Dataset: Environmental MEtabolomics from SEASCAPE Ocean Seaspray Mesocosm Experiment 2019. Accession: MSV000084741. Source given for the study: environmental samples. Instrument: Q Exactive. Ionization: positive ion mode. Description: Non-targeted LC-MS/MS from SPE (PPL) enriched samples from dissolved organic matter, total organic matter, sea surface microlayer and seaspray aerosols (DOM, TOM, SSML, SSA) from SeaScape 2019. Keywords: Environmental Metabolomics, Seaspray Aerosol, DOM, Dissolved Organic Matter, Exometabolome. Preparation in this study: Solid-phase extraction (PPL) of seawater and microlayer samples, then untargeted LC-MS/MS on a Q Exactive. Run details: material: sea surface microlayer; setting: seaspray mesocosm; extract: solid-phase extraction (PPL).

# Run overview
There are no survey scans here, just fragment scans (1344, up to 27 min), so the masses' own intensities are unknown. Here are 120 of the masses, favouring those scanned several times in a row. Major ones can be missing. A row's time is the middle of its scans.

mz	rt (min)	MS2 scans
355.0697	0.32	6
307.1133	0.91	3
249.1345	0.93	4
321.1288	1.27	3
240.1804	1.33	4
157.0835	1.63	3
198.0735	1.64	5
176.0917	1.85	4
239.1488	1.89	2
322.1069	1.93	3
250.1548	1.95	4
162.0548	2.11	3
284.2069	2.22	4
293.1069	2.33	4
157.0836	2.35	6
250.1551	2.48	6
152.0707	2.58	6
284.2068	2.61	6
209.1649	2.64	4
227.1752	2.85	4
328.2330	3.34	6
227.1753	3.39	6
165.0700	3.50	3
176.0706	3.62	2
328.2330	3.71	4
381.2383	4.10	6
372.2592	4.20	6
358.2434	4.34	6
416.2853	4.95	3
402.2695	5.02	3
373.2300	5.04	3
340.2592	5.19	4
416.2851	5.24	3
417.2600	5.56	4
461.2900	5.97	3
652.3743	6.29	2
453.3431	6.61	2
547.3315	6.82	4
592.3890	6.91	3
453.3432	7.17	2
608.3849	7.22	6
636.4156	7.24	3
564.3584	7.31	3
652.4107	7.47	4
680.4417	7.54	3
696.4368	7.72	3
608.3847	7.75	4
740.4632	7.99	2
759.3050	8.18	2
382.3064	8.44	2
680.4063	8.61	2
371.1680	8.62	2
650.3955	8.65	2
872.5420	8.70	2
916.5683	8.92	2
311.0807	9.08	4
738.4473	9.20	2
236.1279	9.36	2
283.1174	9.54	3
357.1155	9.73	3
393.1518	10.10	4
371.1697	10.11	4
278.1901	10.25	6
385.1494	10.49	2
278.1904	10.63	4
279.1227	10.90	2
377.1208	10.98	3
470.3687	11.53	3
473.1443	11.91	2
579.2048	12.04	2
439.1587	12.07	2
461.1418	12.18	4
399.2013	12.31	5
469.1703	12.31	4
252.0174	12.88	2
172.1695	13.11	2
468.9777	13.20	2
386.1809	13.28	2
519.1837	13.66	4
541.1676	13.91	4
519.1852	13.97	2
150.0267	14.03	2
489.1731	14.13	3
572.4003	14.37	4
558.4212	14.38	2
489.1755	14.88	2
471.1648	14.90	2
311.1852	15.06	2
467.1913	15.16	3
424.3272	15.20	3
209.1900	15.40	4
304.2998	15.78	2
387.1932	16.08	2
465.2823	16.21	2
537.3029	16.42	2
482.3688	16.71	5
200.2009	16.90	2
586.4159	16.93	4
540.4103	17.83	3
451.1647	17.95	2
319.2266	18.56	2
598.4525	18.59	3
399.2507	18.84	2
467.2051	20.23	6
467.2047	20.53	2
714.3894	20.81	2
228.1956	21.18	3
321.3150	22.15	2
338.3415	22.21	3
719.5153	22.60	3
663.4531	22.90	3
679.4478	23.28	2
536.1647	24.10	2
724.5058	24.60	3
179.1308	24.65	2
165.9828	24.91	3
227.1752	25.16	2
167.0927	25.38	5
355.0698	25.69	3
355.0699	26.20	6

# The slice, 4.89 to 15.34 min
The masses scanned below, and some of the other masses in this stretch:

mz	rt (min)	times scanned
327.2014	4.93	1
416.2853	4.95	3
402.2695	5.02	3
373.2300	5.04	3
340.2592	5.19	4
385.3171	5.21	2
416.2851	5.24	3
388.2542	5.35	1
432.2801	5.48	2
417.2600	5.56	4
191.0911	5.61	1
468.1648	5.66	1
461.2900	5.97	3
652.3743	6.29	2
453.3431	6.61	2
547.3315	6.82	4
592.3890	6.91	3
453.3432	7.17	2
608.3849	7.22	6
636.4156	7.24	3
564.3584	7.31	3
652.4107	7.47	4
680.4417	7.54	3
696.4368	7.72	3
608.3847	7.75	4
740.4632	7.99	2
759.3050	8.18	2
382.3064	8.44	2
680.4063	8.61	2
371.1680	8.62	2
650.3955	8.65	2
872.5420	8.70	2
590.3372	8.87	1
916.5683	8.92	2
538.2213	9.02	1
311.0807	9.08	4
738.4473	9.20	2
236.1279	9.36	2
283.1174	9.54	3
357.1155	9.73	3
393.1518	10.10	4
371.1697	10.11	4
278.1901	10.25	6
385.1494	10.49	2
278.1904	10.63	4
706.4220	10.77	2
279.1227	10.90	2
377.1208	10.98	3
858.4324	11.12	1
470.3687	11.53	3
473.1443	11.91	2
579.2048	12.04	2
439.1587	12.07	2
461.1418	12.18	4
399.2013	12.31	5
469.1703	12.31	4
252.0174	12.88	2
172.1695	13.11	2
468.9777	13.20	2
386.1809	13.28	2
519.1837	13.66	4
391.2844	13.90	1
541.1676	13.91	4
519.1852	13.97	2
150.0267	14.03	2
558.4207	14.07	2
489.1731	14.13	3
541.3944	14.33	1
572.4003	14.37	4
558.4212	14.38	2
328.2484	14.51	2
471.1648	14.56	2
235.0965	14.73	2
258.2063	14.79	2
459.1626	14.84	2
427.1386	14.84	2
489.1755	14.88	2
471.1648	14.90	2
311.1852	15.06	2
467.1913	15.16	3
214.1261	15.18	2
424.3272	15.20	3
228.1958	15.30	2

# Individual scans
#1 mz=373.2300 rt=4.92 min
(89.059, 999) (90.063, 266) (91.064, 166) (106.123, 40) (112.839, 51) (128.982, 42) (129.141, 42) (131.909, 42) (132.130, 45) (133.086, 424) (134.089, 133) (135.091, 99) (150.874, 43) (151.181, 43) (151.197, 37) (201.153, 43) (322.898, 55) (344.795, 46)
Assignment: Small ions: 133.086 C6H13O3+, 89.059 C4H9O2+. Commonly read as 133.086 (polyethylene glycol unit), 89.059 (polyethylene glycol unit), though other structures fit.

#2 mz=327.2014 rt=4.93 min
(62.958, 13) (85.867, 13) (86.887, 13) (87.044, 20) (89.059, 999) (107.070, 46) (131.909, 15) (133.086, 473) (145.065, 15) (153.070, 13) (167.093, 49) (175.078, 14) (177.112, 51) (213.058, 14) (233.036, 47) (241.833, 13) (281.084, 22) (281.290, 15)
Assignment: [M+H]+ of C14H30O8; best candidate, uncertain: heptaethylene glycol, OCCOCCOCCOCCOCCOCCOCCO. Likely class: Organooxygen compounds.
Possible structures for C14H30O8 [M+H]+ (probability): 0.56 heptaethylene glycol, OCCOCCOCCOCCOCCOCCOCCO; 0.44 none of these
Fragment ions: m/z 177.112 C8H17O4+ (C6H14O4 lost); m/z 133.086 C6H13O3+ (C8H18O5 lost); m/z 107.070 C4H11O3+; m/z 89.059 C4H9O2+

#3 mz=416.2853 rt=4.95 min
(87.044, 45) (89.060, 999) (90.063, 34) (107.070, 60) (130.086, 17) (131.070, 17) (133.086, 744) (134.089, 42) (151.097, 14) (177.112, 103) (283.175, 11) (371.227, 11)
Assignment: Ion C18H42NO9+, likely [M+NH4]+ of C18H38O9; structure open. Likely class: Organooxygen compounds.
Possible structures for C18H38O9 [M+NH4]+ (probability): 0.41 3,6,9,12,15,18,21,24-octaoxahexacosan-1-ol, CCOCCOCCOCCOCCOCCOCCOCCOCCO; 0.59 none of these
Fragment ions: m/z 177.112 C8H17O4+; m/z 133.086 C6H13O3+; m/z 107.070 C4H11O3+; m/z 89.060 C4H9O2+; m/z 87.044 C4H7O2+

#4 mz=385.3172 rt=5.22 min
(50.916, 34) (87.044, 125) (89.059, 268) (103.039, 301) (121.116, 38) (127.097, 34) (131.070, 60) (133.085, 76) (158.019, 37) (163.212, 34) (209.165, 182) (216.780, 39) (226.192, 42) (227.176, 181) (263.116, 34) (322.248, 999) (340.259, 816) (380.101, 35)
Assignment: Precursor loses C2H7N to 340.259. Small ions: 133.085 C6H13O3+, 131.070 C6H11O3+, 103.039 C4H7O3+, 89.059 C4H9O2+, 87.044 C4H7O2+. Commonly read as 89.059 (polyethylene glycol unit), though other structures fit. Ranked ion formulas (unconfirmed): C20H41N4O3+ 0.38.

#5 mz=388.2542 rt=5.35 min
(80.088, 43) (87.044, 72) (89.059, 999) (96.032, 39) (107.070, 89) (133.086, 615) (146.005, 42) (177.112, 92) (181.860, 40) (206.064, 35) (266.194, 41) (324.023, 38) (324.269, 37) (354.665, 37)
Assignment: [M+NH4]+ of C16H34O9, probably Octaethylene glycol, OCCOCCOCCOCCOCCOCCOCCOCCO. Likely class: Organooxygen compounds.
Possible structures for C16H34O9 [M+NH4]+ (probability): 0.90 Octaethylene glycol, OCCOCCOCCOCCOCCOCCOCCOCCO; 0.10 none of these
Fragment ions: m/z 177.112 C8H17O4+ (piece *CCOCCOCCOCCO); m/z 133.086 C6H13O3+ (piece *CCOCCOCCO); m/z 107.070 C4H11O3+ (piece *OCCOCCO); m/z 89.059 C4H9O2+ (piece *CCOCCO); m/z 87.044 C4H7O2+

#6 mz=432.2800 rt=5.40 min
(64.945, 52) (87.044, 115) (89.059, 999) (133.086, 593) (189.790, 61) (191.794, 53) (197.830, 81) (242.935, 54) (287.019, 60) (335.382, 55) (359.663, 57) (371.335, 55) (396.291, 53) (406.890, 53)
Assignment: [M+NH4]+ of C18H38O10, probably Nonaethylene glycol, OCCOCCOCCOCCOCCOCCOCCOCCOCCO. Likely class: Organooxygen compounds. A better scan would help confirm this.
Possible structures for C18H38O10 [M+NH4]+ (probability): 0.72 Nonaethylene glycol, OCCOCCOCCOCCOCCOCCOCCOCCOCCO; 0.28 none of these
Fragment ions: m/z 133.086 C6H13O3+ (piece *CCOCCOCCO); m/z 89.059 C4H9O2+ (piece *CCOCCO); m/z 87.044 C4H7O2+

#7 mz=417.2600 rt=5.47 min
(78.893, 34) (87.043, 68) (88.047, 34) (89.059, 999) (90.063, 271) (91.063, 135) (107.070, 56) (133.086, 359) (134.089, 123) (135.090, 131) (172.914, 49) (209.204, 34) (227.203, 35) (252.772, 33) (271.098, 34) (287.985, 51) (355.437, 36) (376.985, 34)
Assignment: Small ions: 133.086 C6H13O3+, 107.070 C4H11O3+, 89.059 C4H9O2+, 87.043 C4H7O2+. Commonly read as 133.086 (polyethylene glycol unit), 89.059 (polyethylene glycol unit), though other structures fit.

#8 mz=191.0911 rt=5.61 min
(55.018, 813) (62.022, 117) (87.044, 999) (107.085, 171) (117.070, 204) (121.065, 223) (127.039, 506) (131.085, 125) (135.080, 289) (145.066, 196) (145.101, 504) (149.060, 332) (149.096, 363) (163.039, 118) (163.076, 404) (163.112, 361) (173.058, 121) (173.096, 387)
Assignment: Small ions: 87.044 C4H7O2+, 55.018 C3H3O+.

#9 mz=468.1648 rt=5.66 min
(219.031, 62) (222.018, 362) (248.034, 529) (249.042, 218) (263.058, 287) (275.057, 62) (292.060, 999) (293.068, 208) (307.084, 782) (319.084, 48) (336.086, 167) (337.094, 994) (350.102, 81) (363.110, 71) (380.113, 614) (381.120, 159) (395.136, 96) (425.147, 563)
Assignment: Ranked ion formulas (unconfirmed): C25H26NO8+ 0.81; C17H30N3O10S+ 0.17. Assuming C25H26NO8+: assigned ions: 380.113 C21H18NO6+, 350.102 C20H16NO5+, 336.086 C19H14NO5+, 292.060 C17H10NO4+.

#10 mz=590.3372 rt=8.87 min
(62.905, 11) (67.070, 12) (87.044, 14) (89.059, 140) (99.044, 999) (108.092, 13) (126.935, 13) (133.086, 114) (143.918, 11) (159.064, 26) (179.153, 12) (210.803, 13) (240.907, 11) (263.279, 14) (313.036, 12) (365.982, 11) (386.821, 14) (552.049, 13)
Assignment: Small ions: 133.086 C6H13O3+, 99.044 C5H7O2+, 89.059 C4H9O2+.

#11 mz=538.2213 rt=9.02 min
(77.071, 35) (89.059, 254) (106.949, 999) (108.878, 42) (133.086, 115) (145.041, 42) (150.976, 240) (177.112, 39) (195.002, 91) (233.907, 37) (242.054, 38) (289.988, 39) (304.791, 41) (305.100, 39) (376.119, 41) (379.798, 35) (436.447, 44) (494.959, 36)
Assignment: [M+NH4]+ of C20H41BrO10; best candidate, uncertain: OCCOCCOCCOCCOCCOCCOCCOCCOCCOCCBr.
Possible structures for C20H41BrO10 [M+NH4]+ (probability): 0.66 OCCOCCOCCOCCOCCOCCOCCOCCOCCOCCBr; 0.34 none of these
Fragment ions: m/z 195.002 C6H12BrO2+; m/z 150.976 C4H8BrO+; m/z 133.086 C6H13O3+; m/z 106.949 C2H4Br+; m/z 89.059 C4H9O2+

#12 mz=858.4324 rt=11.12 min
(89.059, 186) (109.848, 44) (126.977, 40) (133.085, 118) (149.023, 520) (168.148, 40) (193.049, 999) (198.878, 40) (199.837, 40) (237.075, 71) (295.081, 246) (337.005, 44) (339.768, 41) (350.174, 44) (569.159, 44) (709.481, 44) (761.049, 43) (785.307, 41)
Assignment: Small ions: 133.085 C6H13O3+, 89.059 C4H9O2+. Commonly read as 89.059 (polyethylene glycol unit), though other structures fit.

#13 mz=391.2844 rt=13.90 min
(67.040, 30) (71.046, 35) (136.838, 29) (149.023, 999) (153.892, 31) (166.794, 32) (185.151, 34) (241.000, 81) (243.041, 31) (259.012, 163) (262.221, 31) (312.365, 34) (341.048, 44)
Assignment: [M+H]+ of C24H38O4; a weak lead is Dioctyl Phthalate, CCCCCCCCOC(=O)c1ccccc1C(=O)OCCCCCCCC or something close to it. Likely class: Benzene and substituted derivatives.
Possible structures for C24H38O4 [M+H]+ (probability): 0.05 Dioctyl Phthalate, CCCCCCCCOC(=O)c1ccccc1C(=O)OCCCCCCCC; 0.05 Diisooctyl phthalate, CC(C)CCCCCOC(=O)c1ccccc1C(=O)OCCCCCC(C)C; 0.90 none of these
Fragment ions: m/z 149.023 C8H5O3+

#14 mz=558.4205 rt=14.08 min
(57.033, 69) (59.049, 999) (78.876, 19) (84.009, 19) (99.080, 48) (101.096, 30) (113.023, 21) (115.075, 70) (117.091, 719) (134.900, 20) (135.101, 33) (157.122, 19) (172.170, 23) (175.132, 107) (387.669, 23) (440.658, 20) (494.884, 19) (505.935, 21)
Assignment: PPG (9), CC(O)COC(C)COC(C)COC(C)COC(C)COC(C)COC(C)COC(C)COC(C)CO; C27H56O10, [M+NH4]+. No standard was run. Likely class: Organooxygen compounds.
Possible structures for C27H56O10 [M+NH4]+ (probability): 0.96 PPG (9), CC(O)COC(C)COC(C)COC(C)COC(C)COC(C)COC(C)COC(C)COC(C)CO; 0.04 none of these
Fragment ions: m/z 175.132 C9H19O3+; m/z 117.091 C6H13O2+; m/z 115.075 C6H11O2+; m/z 99.080 C6H11O+; m/z 59.049 C3H7O+; m/z 57.033 C3H5O+

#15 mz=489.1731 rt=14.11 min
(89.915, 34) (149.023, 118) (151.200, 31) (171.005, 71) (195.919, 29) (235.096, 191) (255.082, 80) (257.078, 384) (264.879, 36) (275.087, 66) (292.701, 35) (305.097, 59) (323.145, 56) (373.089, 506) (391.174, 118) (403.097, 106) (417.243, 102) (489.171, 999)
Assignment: Ion C23H30NaO10+, likely [M+Na]+ of C23H30O10; structure open.
Fragment ions: m/z 489.171 C23H30NaO10+ precursor; m/z 391.174 C21H27O7+ (C2H3NaO3 lost); m/z 373.089 C17H18NaO8+ (C6H12O2 lost); m/z 323.145 C15H24NaO6+ (C8H6O4 lost); m/z 257.078 C13H14NaO4+; m/z 255.082 C10H16NaO6+; m/z 235.096 C13H15O4+; m/z 149.023 C8H5O3+

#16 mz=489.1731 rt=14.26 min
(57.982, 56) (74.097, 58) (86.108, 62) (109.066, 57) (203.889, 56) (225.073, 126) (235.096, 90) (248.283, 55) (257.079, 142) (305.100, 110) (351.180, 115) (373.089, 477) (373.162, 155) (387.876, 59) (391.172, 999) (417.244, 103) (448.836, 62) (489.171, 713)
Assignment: Ion C23H30NaO10+, likely [M+Na]+ of C23H30O10; structure open.
Fragment ions: m/z 489.171 C23H30NaO10+ precursor; m/z 391.172 C19H28NaO7+ (C4H2O3 lost); m/z 373.162 C19H26NaO6+ (C4H4O4 lost); m/z 373.089 C17H18NaO8+ (C6H12O2 lost); m/z 351.180 C19H27O6+ (C4H3NaO4 lost); m/z 257.079 C13H14NaO4+; m/z 235.096 C13H15O4+; m/z 225.073 C9H14NaO5+; m/z 109.066 C7H9O+

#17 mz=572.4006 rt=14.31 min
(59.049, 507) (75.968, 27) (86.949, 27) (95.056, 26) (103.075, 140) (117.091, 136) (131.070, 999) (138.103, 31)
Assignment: Ion C27H58NO11+, likely [M+NH4]+ of C27H54O11; structure open.
Possible structures for C27H54O11 [M+NH4]+ (probability): 0.10 CC(O)COC(C)COC(C)COC(C)COC(C)COC(C)COC(C)COC(C)COC(C)C(=O)O (in silico); 0.08 CC(O)COC(C)COC(C)COC(C)C(=O)OC(C)COC(C)COC(C)COC(C)COC(C)CO; 0.07 CC(O)COC(C)COC(C)COC(C)COC(C)COC(C)COC(C)COC(C)COCCC(=O)O; 0.75 none of these
Fragment ions: m/z 131.070 C6H11O3+; m/z 117.091 C6H13O2+; m/z 103.075 C5H11O2+; m/z 59.049 C3H7O+

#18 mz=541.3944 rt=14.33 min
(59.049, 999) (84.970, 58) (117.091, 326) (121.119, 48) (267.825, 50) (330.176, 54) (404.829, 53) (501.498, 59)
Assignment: [M+H]+ of C27H56O10, probably PPG (9), CC(O)COC(C)COC(C)COC(C)COC(C)COC(C)COC(C)COC(C)COC(C)CO. Likely class: Organooxygen compounds.
Possible structures for C27H56O10 [M+H]+ (probability): 0.84 PPG (9), CC(O)COC(C)COC(C)COC(C)COC(C)COC(C)COC(C)COC(C)COC(C)CO; 0.16 none of these
Fragment ions: m/z 117.091 C6H13O2+; m/z 59.049 C3H7O+

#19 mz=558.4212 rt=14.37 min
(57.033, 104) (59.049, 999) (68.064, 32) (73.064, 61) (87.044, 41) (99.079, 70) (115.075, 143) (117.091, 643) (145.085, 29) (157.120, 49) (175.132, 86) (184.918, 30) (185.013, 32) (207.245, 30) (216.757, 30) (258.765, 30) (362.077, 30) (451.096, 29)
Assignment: Appears at about the same time as scan 18, and the two masses fit one molecule, C27H56O10, as [M+H]+ there and [M+NH4]+ here. PPG (9), CC(O)COC(C)COC(C)COC(C)COC(C)COC(C)COC(C)COC(C)COC(C)CO; C27H56O10, [M+NH4]+. No standard was run. Likely class: Organooxygen compounds.
Possible structures for C27H56O10 [M+NH4]+ (probability): 0.95 PPG (9), CC(O)COC(C)COC(C)COC(C)COC(C)COC(C)COC(C)COC(C)COC(C)CO; 0.05 none of these
Fragment ions: m/z 175.132 C9H19O3+; m/z 117.091 C6H13O2+; m/z 115.075 C6H11O2+; m/z 99.079 C6H11O+; m/z 87.044 C4H7O2+; m/z 73.064 C4H9O+; m/z 59.049 C3H7O+; m/z 57.033 C3H5O+

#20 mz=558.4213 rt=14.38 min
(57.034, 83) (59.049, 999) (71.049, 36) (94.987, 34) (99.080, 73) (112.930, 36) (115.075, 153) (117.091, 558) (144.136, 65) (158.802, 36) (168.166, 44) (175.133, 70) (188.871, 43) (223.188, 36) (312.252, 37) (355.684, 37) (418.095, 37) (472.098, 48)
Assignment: Appears at about the same time as scan 18, and together they fit one molecule, C27H56O10, as [M+H]+ there and [M+NH4]+ here. PPG (9), CC(O)COC(C)COC(C)COC(C)COC(C)COC(C)COC(C)COC(C)COC(C)CO; C27H56O10, [M+NH4]+. No standard was run. Likely class: Organooxygen compounds.
Possible structures for C27H56O10 [M+NH4]+ (probability): 0.95 PPG (9), CC(O)COC(C)COC(C)COC(C)COC(C)COC(C)COC(C)COC(C)COC(C)CO; 0.05 none of these
Fragment ions: m/z 175.133 C9H19O3+; m/z 117.091 C6H13O2+; m/z 115.075 C6H11O2+; m/z 99.080 C6H11O+; m/z 59.049 C3H7O+; m/z 57.034 C3H5O+

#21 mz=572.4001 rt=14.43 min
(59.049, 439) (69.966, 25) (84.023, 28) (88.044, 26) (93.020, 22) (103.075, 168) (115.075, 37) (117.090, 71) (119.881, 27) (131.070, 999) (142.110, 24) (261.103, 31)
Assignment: Ion C27H58NO11+, likely [M+NH4]+ of C27H54O11; structure open.
Possible structures for C27H54O11 [M+NH4]+ (probability): 0.10 CC(O)COC(C)COC(C)COC(C)COC(C)COC(C)COC(C)COC(C)COC(C)C(=O)O (in silico); 0.08 CC(O)COC(C)COC(C)COC(C)C(=O)OC(C)COC(C)COC(C)COC(C)COC(C)CO; 0.07 CC(O)COC(C)COC(C)COC(C)COC(C)COC(C)COC(C)COC(C)COCCC(=O)O; 0.75 none of these
Fragment ions: m/z 131.070 C6H11O3+; m/z 117.090 C6H13O2+; m/z 103.075 C5H11O2+; m/z 59.049 C3H7O+

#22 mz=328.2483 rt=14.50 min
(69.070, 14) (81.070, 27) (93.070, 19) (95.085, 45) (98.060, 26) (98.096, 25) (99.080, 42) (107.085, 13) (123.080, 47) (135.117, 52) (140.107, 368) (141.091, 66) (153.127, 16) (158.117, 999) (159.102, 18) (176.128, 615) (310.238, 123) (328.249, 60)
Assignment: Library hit: CC(C)CC1NC(=O)CCCCCCCC(C)OC(=O)CC1O; C18H33NO4; [M+H]+.
Fragment ions: m/z 328.249 C18H34NO4+ precursor; m/z 310.238 C18H32NO3+ (H2O lost); m/z 176.128 C8H18NO3+ (C10H16O lost); m/z 158.117 C8H16NO2+ (C10H18O2 lost); m/z 140.107 C8H14NO+ (C10H20O3 lost); m/z 135.117 C10H15+ (C8H19NO4 lost); m/z 123.080 C8H11O+; m/z 107.085 C8H11+

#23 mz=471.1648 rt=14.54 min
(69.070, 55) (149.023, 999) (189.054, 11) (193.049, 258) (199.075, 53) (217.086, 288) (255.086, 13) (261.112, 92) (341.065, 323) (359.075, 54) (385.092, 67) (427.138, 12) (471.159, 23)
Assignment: Ion formula probably C25H27O9+. This ion alone may not settle the call.
Fragment ions: m/z 471.159 C25H27O9+ precursor; m/z 359.075 C18H15O8+ (C7H12O lost); m/z 341.065 C18H13O7+ (C7H14O2 lost); m/z 261.112 C15H17O4+; m/z 217.086 C13H13O3+; m/z 199.075 C13H11O2+; m/z 193.049 C10H9O4+; m/z 149.023 C8H5O3+; m/z 69.070 C5H9+

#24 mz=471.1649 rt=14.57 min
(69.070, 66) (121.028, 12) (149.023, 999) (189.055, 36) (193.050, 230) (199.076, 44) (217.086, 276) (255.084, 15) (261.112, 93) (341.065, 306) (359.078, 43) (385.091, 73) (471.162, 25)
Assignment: Ion formula probably C25H27O9+. This ion alone may not settle the call.
Fragment ions: m/z 471.162 C25H27O9+ precursor; m/z 385.091 C20H17O8+ (C5H10O lost); m/z 341.065 C18H13O7+ (C7H14O2 lost); m/z 261.112 C15H17O4+; m/z 217.086 C13H13O3+; m/z 199.076 C13H11O2+; m/z 193.050 C10H9O4+; m/z 149.023 C8H5O3+; m/z 69.070 C5H9+

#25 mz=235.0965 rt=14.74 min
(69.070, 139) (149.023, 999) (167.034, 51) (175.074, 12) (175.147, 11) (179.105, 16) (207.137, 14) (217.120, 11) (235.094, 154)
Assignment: Composition C13H15O4+; not identified further.
Fragment ions: m/z 235.094 C13H15O4+ precursor; m/z 167.034 C8H7O4+ (C5H8 lost); m/z 149.023 C8H5O3+ (C5H10O lost); m/z 69.070 C5H9+ (C8H6O4 lost)

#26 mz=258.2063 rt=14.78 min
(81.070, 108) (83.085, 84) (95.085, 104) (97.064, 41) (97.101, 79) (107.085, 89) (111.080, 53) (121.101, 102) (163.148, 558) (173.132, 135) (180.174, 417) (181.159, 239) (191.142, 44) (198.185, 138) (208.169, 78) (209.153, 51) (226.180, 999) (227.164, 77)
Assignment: Ion C14H28NO3+, likely [M+H]+ of C14H27NO3; structure open. Likely class: Fatty Acyls.
Possible structures for C14H27NO3 [M+H]+ (probability): 0.09 COC(=O)CCCCCCCCCCCC(N)=O (in silico); 0.03 14-amino-14-oxotetradecanoic acid, NC(=O)CCCCCCCCCCCCC(=O)O (in silico); 0.88 none of these
Fragment ions: m/z 227.164 C13H23O3+ (CH5N lost); m/z 226.180 C13H24NO2+ (CH4O lost); m/z 209.153 C13H21O2+; m/z 208.169 C13H22NO+; m/z 198.185 C12H24NO+ (C2H4O2 lost); m/z 191.142 C13H19O+; m/z 181.159 C12H21O+ (C2H7NO2 lost); m/z 180.174 C12H22N+ (C2H6O3 lost); m/z 173.132 C13H17+; m/z 163.148 C12H19+; m/z 121.101 C9H13+; m/z 111.080 C7H11O+ (C7H17NO2 lost); m/z 107.085 C8H11+; m/z 97.101 C7H13+ (C7H15NO3 lost); m/z 97.064 C6H9O+ (C8H19NO2 lost); m/z 95.085 C7H11+ (C7H17NO3 lost); m/z 83.085 C6H11+ (C8H17NO3 lost); m/z 81.070 C6H9+ (C8H19NO3 lost)

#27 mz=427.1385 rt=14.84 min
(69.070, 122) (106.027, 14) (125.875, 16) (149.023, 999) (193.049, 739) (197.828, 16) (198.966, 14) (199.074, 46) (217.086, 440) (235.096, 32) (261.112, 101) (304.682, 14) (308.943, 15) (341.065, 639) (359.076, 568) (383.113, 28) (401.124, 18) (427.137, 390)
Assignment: Ion C23H23O8+, likely [M+H]+ of C23H22O8; structure open.
Fragment ions: m/z 427.137 C23H23O8+ precursor; m/z 359.076 C18H15O8+ (C5H8 lost); m/z 341.065 C18H13O7+ (C5H10O lost); m/z 261.112 C15H17O4+ (C8H6O4 lost); m/z 217.086 C13H13O3+; m/z 199.074 C13H11O2+; m/z 193.049 C10H9O4+; m/z 149.023 C8H5O3+; m/z 69.070 C5H9+

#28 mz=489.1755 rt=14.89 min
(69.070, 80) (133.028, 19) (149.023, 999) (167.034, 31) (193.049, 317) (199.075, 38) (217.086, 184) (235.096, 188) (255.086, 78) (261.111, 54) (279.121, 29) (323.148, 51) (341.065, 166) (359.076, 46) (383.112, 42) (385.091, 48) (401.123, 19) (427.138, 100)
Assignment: Composition C25H29O10+; not identified further.
Fragment ions: m/z 427.138 C23H23O8+ (C2H6O2 lost); m/z 385.091 C20H17O8+ (C5H12O2 lost); m/z 383.112 C21H19O7+ (C4H10O3 lost); m/z 359.076 C18H15O8+ (C7H14O2 lost); m/z 341.065 C18H13O7+ (C7H16O3 lost); m/z 323.148 C17H23O6+ (C8H6O4 lost); m/z 261.111 C15H17O4+; m/z 255.086 C12H15O6+; m/z 235.096 C13H15O4+; m/z 217.086 C13H13O3+; m/z 193.049 C10H9O4+; m/z 149.023 C8H5O3+; m/z 69.070 C5H9+

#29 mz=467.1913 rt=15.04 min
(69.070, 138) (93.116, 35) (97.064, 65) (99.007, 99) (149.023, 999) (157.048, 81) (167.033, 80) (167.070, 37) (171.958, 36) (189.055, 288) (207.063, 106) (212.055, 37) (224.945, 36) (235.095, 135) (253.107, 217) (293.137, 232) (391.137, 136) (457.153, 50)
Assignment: Composition C23H31O10+; not identified further.
Fragment ions: m/z 391.137 C20H23O8+ (C3H8O2 lost); m/z 293.137 C16H21O5+ (C7H10O5 lost); m/z 253.107 C13H17O5+; m/z 235.095 C13H15O4+; m/z 189.055 C11H9O3+; m/z 167.033 C8H7O4+; m/z 149.023 C8H5O3+; m/z 99.007 C4H3O3+; m/z 97.064 C6H9O+; m/z 69.070 C5H9+

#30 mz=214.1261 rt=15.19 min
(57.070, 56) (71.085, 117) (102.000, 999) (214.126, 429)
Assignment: Octhilinone, CCCCCCCCn1sccc1=O; C11H19NOS, [M+H]+. No standard was run.
Possible structures for C11H19NOS [M+H]+ (probability): 0.97 Octhilinone, CCCCCCCCn1sccc1=O; 0.03 none of these
Fragment ions: m/z 214.126 C11H20NOS+ precursor; m/z 102.000 C3H4NOS+ (C8H16 lost); m/z 71.085 C5H11+ (piece *CCCCC); m/z 57.070 C4H9+ (piece *CCCC)

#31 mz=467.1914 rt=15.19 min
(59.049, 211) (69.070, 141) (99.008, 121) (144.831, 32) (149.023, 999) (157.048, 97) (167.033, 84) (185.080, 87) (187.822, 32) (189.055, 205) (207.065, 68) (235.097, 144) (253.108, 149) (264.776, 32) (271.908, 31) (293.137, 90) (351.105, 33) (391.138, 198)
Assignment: Composition C23H31O10+; not identified further.
Fragment ions: m/z 391.138 C20H23O8+ (C3H8O2 lost); m/z 293.137 C16H21O5+ (C7H10O5 lost); m/z 207.065 C11H11O4+; m/z 189.055 C11H9O3+; m/z 185.080 C9H13O4+; m/z 167.033 C8H7O4+; m/z 157.048 C7H9O4+; m/z 149.023 C8H5O3+; m/z 99.008 C4H3O3+; m/z 69.070 C5H9+; m/z 59.049 C3H7O+

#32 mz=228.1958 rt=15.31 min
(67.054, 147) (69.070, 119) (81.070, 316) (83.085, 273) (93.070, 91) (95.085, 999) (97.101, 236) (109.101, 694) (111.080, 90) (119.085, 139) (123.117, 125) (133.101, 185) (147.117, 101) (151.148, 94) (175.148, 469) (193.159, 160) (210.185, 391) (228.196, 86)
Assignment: Composition C13H26NO2+; not identified further. Likely class: Fatty Acyls.
Fragment ions: m/z 228.196 C13H26NO2+ precursor; m/z 210.185 C13H24NO+ (H2O lost); m/z 193.159 C13H21O+ (H2O + NH3 lost); m/z 175.148 C13H19+ (2 H2O + NH3 lost); m/z 151.148 C11H19+ (C2H7NO2 lost); m/z 147.117 C11H15+; m/z 133.101 C10H13+; m/z 123.117 C9H15+ (C4H11NO2 lost); m/z 119.085 C9H11+; m/z 111.080 C7H11O+ (C6H15NO lost); m/z 109.101 C8H13+ (C5H13NO2 lost); m/z 97.101 C7H13+ (C6H13NO2 lost); m/z 95.085 C7H11+ (C6H15NO2 lost); m/z 93.070 C7H9+; m/z 83.085 C6H11+ (C7H15NO2 lost); m/z 81.070 C6H9+ (C7H17NO2 lost); m/z 69.070 C5H9+ (C8H17NO2 lost); m/z 67.054 C5H7+ (C8H19NO2 lost)

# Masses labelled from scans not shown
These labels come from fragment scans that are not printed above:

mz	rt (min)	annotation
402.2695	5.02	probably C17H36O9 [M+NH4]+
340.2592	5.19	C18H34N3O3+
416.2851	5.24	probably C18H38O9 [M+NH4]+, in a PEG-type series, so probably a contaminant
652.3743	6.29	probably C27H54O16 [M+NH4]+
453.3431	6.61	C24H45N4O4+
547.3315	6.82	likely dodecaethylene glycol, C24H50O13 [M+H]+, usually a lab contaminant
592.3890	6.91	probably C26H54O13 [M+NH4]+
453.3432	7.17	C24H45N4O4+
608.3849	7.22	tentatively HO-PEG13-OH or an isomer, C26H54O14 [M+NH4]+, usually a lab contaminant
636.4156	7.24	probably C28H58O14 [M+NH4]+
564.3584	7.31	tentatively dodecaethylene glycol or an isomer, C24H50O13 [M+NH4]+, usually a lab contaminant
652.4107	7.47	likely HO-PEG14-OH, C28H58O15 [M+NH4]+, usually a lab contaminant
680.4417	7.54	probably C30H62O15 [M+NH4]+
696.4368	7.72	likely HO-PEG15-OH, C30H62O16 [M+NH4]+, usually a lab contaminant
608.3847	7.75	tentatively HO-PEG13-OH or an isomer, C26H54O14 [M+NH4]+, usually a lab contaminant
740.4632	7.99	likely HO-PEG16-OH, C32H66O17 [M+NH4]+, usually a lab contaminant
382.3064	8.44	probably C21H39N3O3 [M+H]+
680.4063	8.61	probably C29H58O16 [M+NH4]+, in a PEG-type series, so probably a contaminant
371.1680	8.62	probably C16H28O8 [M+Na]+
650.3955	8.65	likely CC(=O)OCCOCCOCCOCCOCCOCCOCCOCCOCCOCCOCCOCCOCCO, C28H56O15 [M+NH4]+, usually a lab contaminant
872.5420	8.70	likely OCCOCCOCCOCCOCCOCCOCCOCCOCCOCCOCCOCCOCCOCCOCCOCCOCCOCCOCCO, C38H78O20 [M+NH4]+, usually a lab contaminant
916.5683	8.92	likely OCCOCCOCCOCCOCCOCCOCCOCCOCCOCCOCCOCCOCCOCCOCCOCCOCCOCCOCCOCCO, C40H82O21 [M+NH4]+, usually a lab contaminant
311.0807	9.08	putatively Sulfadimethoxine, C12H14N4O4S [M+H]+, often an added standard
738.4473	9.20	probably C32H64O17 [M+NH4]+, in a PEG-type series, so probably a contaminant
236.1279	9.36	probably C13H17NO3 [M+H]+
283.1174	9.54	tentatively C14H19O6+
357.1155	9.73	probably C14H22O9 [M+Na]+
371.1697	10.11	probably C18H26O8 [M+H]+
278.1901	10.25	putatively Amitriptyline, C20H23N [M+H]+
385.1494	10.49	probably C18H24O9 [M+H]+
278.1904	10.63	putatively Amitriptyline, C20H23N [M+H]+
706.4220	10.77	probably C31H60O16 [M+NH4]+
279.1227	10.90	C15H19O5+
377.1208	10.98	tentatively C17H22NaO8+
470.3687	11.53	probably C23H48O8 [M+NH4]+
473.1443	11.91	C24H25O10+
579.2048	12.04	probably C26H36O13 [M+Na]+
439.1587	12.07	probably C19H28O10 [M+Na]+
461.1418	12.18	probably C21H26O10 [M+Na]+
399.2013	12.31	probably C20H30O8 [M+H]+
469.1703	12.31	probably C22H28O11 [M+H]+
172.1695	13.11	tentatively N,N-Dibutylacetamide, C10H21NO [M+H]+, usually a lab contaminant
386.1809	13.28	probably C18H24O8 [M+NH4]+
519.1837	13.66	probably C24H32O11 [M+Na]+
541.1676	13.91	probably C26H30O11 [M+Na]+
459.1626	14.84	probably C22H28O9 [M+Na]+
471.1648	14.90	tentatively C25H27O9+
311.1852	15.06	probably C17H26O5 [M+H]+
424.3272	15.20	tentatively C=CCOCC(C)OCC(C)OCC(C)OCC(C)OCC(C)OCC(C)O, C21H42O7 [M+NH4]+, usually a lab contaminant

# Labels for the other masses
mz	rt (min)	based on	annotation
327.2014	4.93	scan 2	tentatively heptaethylene glycol, C14H30O8 [M+H]+, usually a lab contaminant
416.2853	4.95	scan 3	probably C18H38O9 [M+NH4]+, in a PEG-type series, so probably a contaminant
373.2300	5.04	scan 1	unknown
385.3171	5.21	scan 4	unknown
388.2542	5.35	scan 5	likely Octaethylene glycol, C16H34O9 [M+NH4]+, usually a lab contaminant
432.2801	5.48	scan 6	likely Nonaethylene glycol, C18H38O10 [M+NH4]+, usually a lab contaminant
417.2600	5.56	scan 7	unknown
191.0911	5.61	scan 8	unknown
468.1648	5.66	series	probably a PEG-type polymer or detergent, in a series with steps of C2H4O
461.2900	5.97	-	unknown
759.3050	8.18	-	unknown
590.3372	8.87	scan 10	unknown
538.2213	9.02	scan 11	tentatively OCCOCCOCCOCCOCCOCCOCCOCCOCCOCCBr, C20H41BrO10 [M+NH4]+, usually a lab contaminant
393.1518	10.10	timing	probably [M+Na]+ of the molecule that gives 371.1697 (C18H26O8)
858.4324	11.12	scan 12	unknown
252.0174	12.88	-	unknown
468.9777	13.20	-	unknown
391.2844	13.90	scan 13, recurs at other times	tentatively Dioctyl Phthalate or an isomer, C24H38O4 [M+H]+, usually a lab contaminant (perhaps background, or a peak's tail)
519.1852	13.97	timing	probably [M+H]+ of the molecule that gives 541.1676 (C26H30O11)
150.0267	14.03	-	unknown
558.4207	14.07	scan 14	PPG (9), C27H56O10 [M+NH4]+, usually a lab contaminant
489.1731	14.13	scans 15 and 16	probably C23H30O10 [M+Na]+
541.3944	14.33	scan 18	likely PPG (9), C27H56O10 [M+H]+, usually a lab contaminant
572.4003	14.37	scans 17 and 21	probably C27H54O11 [M+NH4]+
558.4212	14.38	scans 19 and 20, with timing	probably [M+NH4]+ of the molecule that gives 541.3944 (likely PPG (9)), usually a lab contaminant
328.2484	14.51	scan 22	putatively CC(C)CC1NC(=O)CCCCCCCC(C)OC(=O)CC1O, C18H33NO4 [M+H]+
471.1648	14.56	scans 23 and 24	tentatively C25H27O9+
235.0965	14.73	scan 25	C13H15O4+
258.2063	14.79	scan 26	probably C14H27NO3 [M+H]+
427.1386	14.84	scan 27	probably C23H22O8 [M+H]+
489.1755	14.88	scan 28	C25H29O10+
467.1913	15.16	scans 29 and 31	C23H31O10+
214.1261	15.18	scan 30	Octhilinone, C11H19NOS [M+H]+, usually a lab contaminant
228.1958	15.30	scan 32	C13H26NO2+

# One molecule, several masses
- At 10.11 min, 2 masses probably come from one molecule, C18H26O8: 371.1697 [M+H]+ and 393.1518 [M+Na]+.
- At 13.91 min, 2 masses probably come from one molecule, C26H30O11: 541.1676 [M+Na]+ and 519.1852 [M+H]+.
- At 14.33 min, 2 masses probably come from one molecule, likely PPG (9) (C27H56O10), usually a lab contaminant: 541.3944 [M+H]+ and 558.4212 [M+NH4]+.